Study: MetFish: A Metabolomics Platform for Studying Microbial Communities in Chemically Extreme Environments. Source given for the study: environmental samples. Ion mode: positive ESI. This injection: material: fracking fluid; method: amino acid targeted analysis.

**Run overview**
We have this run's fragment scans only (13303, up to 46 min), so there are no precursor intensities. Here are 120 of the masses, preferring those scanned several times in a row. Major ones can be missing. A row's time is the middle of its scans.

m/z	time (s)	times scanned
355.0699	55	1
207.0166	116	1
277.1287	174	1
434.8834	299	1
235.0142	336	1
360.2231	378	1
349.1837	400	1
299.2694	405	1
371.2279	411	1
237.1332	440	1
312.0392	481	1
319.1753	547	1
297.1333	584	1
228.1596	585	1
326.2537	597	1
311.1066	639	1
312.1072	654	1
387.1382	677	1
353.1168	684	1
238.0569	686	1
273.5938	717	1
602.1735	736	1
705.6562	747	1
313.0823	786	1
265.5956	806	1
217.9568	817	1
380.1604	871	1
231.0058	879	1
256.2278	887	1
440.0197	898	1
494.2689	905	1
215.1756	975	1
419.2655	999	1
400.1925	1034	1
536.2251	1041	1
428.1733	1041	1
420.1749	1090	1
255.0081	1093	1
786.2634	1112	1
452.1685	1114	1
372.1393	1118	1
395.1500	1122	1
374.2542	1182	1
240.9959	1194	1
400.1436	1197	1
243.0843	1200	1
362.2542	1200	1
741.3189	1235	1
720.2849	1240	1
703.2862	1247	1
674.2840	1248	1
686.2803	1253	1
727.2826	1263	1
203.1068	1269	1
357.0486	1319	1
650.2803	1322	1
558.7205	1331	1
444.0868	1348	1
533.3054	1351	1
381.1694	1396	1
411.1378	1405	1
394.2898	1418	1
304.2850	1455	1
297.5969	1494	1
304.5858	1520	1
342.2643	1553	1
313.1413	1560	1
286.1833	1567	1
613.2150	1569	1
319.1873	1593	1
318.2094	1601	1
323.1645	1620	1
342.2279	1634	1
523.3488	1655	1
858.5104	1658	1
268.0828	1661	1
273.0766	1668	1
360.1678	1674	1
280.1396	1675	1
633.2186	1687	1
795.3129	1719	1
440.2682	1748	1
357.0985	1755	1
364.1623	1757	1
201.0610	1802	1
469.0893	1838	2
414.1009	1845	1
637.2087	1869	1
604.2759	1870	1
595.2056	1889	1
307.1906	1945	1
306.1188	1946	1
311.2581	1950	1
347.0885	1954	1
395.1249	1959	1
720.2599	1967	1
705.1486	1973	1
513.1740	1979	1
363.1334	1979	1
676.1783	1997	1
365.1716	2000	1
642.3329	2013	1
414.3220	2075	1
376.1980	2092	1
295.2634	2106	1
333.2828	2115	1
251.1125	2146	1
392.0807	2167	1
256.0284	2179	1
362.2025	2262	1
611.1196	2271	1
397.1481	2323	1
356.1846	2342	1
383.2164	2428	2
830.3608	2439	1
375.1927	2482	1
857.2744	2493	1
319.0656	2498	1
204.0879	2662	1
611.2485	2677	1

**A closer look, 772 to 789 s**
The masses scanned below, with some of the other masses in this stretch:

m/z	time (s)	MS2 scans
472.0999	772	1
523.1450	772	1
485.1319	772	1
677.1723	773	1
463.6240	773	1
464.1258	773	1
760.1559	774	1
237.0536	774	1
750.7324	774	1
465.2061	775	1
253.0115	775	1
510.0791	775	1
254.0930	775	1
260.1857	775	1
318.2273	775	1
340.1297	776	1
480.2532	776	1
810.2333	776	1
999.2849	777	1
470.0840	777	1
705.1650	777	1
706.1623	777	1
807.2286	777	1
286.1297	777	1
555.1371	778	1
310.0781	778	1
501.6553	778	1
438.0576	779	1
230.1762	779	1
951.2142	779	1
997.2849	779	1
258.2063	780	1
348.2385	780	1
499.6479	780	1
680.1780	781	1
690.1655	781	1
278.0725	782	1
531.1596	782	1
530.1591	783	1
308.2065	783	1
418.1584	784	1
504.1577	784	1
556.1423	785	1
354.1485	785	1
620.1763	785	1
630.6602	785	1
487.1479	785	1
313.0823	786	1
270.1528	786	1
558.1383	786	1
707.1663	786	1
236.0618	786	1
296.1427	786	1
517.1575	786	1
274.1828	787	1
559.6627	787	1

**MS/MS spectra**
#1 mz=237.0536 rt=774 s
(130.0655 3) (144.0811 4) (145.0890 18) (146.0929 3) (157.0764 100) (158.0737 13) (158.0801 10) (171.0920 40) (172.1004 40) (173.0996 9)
Low-mass fragments fit 157.0764 C10H9N2+. Formula: undetermined. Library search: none.

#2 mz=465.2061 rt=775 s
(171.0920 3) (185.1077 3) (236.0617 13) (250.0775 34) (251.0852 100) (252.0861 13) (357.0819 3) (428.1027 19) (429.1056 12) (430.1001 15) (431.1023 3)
Ranked ion formulas (unconfirmed): C23H33N2O6S+, score 0.27. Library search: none.

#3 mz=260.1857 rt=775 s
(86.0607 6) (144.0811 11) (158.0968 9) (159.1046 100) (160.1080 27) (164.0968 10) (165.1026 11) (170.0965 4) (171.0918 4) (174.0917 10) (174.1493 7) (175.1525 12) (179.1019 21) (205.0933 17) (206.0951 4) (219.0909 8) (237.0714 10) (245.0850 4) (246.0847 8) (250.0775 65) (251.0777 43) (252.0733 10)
Low-mass fragments fit 86.0607 C4H8NO+. Formula: undetermined. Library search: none.

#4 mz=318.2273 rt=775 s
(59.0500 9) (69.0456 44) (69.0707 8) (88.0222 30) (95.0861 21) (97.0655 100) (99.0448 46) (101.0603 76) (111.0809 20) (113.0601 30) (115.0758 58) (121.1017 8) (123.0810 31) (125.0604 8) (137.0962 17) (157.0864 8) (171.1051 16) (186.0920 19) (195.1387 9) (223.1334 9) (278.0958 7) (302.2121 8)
Tentative composition C16H32NO5+. Estimated probability 0.83.
Fragment ions:
  m/z 59.0500 C3H7O+
  m/z 69.0707 C5H9+
  m/z 95.0861 C7H11+
  m/z 97.0655 C6H9O+
  m/z 99.0448 C5H7O2+
  m/z 101.0603 C5H9O2+
  m/z 111.0809 C7H11O+
  m/z 113.0601 C6H9O2+
  m/z 115.0758 C6H11O2+
  m/z 121.1017 C9H13+
  m/z 123.0810 C8H11O+
  m/z 125.0604 C7H9O2+
  m/z 137.0962 C9H13O+
  m/z 157.0864 C8H13O3+
  m/z 223.1334 C13H19O3+

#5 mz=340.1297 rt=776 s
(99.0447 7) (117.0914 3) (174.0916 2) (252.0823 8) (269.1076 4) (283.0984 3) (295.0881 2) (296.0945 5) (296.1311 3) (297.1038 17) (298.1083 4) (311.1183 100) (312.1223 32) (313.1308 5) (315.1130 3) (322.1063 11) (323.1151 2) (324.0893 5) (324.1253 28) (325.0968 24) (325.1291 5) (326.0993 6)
Tentative composition C18H18N3O4+. Much of the strong signal is not assigned to this ion.

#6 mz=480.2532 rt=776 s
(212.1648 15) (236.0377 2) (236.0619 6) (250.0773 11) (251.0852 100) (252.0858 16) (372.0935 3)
Ranked ion formulas (unconfirmed): C24H38N3O5S+, score 0.13. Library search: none.

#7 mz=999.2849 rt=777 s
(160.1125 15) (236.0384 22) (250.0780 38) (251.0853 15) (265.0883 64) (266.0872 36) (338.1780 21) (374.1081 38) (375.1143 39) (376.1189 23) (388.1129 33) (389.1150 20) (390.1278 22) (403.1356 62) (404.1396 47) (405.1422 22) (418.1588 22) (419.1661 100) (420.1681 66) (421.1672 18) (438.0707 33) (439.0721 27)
Low-mass fragments fit 160.1125 C11H14N+. Formula: undetermined. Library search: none.

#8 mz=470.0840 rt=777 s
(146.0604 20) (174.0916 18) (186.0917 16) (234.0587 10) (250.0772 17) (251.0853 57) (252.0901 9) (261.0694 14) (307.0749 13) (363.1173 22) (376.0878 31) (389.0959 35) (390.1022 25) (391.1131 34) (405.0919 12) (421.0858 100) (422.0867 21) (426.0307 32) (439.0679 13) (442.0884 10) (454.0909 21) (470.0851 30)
Likely metal adduct ion. Estimated probability 0.50.

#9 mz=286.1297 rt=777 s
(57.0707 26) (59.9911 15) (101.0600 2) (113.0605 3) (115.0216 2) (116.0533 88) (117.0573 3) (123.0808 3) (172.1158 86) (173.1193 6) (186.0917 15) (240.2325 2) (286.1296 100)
Low-mass fragments fit 57.0707 C4H9+. Ranked ion formulas (unconfirmed): C14H24NOS2+, score 0.10. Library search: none.

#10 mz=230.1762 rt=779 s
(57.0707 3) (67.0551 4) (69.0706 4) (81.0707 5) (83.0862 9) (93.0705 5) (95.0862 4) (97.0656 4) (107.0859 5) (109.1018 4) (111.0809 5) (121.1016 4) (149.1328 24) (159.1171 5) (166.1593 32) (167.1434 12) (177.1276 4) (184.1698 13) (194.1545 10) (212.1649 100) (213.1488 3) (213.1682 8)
Ion C12H24NO3+, likely [M+H]+ of C12H23NO3; structure open. Estimated probability 0.97. Class: Fatty Acyls.
Fragment ions:
  m/z 69.0706 C5H9+
  m/z 81.0707 C6H9+
  m/z 83.0862 C6H11+
  m/z 93.0705 C7H9+
  m/z 95.0862 C7H11+
  m/z 97.0656 C6H9O+
  m/z 107.0859 C8H11+
  m/z 109.1018 C8H13+
  m/z 111.0809 C7H11O+
  m/z 149.1328 C11H17+
  m/z 159.1171 C12H15+
  m/z 166.1593 C11H20N+
  m/z 167.1434 C11H19O+
  m/z 184.1698 C11H22NO+
  m/z 194.1545 C12H20NO+
  m/z 212.1649 C12H22NO2+
Structure candidates for C12H23NO3 [M+H]+, most likely first:
  21% 12-amino-12-oxododecanoic acid, NC(=O)CCCCCCCCCCC(=O)O (in silico)
  79% something else

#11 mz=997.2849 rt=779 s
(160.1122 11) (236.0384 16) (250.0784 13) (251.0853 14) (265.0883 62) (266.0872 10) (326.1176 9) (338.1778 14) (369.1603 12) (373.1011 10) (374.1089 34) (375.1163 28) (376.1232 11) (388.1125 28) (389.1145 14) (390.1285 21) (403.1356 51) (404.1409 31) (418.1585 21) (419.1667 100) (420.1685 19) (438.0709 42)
Low-mass fragments fit 160.1122 C11H14N+. Formula: undetermined. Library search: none.

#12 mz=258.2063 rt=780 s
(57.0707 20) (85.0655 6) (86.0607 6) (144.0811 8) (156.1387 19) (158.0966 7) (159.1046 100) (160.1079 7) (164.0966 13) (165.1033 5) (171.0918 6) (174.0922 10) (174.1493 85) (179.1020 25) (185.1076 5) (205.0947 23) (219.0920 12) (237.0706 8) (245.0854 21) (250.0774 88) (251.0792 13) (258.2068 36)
Ion C14H28NO3+, likely [M+H]+ of C14H27NO3; structure open.

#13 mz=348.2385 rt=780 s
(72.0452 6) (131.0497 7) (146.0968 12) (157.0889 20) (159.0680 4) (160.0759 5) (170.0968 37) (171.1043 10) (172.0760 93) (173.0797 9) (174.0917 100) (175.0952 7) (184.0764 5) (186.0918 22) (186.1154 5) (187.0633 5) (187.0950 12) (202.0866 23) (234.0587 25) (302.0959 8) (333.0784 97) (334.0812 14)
Low-mass fragments fit 146.0968 C10H12N+, 72.0452 C3H6NO+. Formula: undetermined. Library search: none.

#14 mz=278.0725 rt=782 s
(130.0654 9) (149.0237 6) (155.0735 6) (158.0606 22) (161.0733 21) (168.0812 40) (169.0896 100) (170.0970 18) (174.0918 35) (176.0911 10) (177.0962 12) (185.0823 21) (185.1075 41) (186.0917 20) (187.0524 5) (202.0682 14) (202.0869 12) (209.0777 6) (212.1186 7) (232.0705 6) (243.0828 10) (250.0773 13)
Mass differences fit CO to 250.0773. Formula: undetermined. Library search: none.

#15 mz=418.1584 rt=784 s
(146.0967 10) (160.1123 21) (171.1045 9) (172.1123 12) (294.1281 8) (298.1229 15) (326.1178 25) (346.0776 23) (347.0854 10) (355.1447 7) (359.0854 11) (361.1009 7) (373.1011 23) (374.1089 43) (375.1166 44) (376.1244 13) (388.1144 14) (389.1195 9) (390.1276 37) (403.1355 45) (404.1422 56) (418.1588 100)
Mass differences fit C2H4 to 390.1276, C2H7N to 373.1011, C3H9N to 359.0854. Low-mass fragments fit 172.1123 C12H14N+, 160.1123 C11H14N+, 146.0967 C10H12N+. Formula: undetermined. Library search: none.

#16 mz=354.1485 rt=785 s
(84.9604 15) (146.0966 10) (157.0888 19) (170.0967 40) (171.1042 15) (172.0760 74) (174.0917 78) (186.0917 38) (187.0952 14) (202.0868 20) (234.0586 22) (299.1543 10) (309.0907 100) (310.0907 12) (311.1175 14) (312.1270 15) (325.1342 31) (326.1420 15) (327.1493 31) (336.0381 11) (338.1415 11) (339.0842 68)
Mass differences fit C2H7N to 309.0907. Low-mass fragments fit 146.0966 C10H12N+. Ranked ion formulas (unconfirmed): C16H24N3O4S+, score 0.11. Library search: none.

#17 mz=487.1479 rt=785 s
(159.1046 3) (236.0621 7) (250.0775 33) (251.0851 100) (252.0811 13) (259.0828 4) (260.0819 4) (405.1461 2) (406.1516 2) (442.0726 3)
Ranked ion formulas (unconfirmed): C25H24N2NaO7+, score 0.14. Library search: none.

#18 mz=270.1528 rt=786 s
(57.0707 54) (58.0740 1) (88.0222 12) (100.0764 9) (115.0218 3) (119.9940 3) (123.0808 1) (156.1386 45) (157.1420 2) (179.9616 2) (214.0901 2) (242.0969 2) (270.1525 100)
Ranked ion formulas (unconfirmed): C14H24NO2S+, score 0.89. The first would be C14H23NO2S as [M+H]+. If C14H24NO2S+: fragment formulas: 214.0901 C10H16NO2S+, 156.1386 C9H18NO+, 115.0218 C5H7OS+, 100.0764 C5H10NO+, 88.0222 C3H6NS+, 57.0707 C4H9+. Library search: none.

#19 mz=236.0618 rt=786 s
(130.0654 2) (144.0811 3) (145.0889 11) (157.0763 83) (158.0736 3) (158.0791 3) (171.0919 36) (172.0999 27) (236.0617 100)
Low-mass fragments fit 157.0763 C10H9N2+. Formula: undetermined. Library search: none.

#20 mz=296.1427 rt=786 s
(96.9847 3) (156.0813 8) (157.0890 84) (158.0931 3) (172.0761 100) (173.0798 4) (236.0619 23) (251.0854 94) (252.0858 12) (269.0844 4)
Composition C14H22N3O2S+; not identified further. Estimated probability 1.00. Class: Indoles and derivatives.
Fragment ions:
  m/z 156.0813 C11H10N+
  m/z 157.0890 C11H11N+•
  m/z 172.0761 C11H10NO+
  m/z 236.0619 C11H12N2O2S+•
  m/z 251.0854 C12H15N2O2S+

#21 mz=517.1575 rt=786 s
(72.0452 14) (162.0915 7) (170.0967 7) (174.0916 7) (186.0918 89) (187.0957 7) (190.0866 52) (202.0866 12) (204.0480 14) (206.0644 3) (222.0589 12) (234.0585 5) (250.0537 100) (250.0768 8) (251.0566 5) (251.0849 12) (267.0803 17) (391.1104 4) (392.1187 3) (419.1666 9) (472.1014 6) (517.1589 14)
Low-mass fragments fit 72.0452 C3H6NO+. Formula: undetermined. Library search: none.

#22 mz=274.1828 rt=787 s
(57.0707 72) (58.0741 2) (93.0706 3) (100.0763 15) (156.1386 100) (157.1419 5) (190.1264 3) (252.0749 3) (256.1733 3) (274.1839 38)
Ranked ion formulas (unconfirmed): C14H28NO2S+, score 0.82. The first would be C14H27NO2S as [M+H]+. If C14H28NO2S+: fragments: 156.1386 C9H18NO+, 100.0763 C5H10NO+, 57.0707 C4H9+. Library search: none.

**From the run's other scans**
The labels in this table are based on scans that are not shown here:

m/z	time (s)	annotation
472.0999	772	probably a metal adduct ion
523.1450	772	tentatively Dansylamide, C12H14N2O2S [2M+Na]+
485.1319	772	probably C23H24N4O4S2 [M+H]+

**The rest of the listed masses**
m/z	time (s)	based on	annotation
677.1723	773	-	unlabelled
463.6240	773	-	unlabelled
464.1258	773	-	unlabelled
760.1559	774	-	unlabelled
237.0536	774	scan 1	unlabelled
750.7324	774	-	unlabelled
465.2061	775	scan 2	unlabelled
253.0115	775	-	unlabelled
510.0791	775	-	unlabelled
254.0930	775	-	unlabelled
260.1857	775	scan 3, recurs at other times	unlabelled (perhaps background, or a peak's tail)
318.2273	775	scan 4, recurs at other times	tentatively C16H32NO5+ (perhaps background, or a peak's tail)
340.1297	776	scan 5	tentatively C18H18N3O4+ (the spectrum may be mixed)
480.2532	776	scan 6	unlabelled
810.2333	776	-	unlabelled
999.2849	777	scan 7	unlabelled
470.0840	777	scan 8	probably a metal adduct ion
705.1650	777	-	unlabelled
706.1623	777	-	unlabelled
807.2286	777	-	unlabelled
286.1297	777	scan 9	unlabelled
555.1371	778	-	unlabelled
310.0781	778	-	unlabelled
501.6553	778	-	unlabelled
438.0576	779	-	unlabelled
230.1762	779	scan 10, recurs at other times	probably C12H23NO3 [M+H]+ (perhaps background, or a peak's tail)
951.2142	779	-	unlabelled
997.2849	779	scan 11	unlabelled
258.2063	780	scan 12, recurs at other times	probably C14H27NO3 [M+H]+ (perhaps background, or a peak's tail)
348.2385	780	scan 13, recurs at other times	unlabelled (perhaps background, or a peak's tail)
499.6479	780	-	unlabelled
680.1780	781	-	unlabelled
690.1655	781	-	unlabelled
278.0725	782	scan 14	unlabelled
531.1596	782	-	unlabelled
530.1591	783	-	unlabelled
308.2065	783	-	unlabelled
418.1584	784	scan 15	unlabelled
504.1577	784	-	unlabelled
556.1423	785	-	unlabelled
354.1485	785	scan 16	unlabelled
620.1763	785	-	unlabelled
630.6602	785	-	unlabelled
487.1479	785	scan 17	unlabelled
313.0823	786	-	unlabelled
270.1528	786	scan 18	unlabelled
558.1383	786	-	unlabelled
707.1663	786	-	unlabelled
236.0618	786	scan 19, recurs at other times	unlabelled (perhaps background, or a peak's tail)
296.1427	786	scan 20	C14H22N3O2S+
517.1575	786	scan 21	unlabelled
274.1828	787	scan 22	unlabelled
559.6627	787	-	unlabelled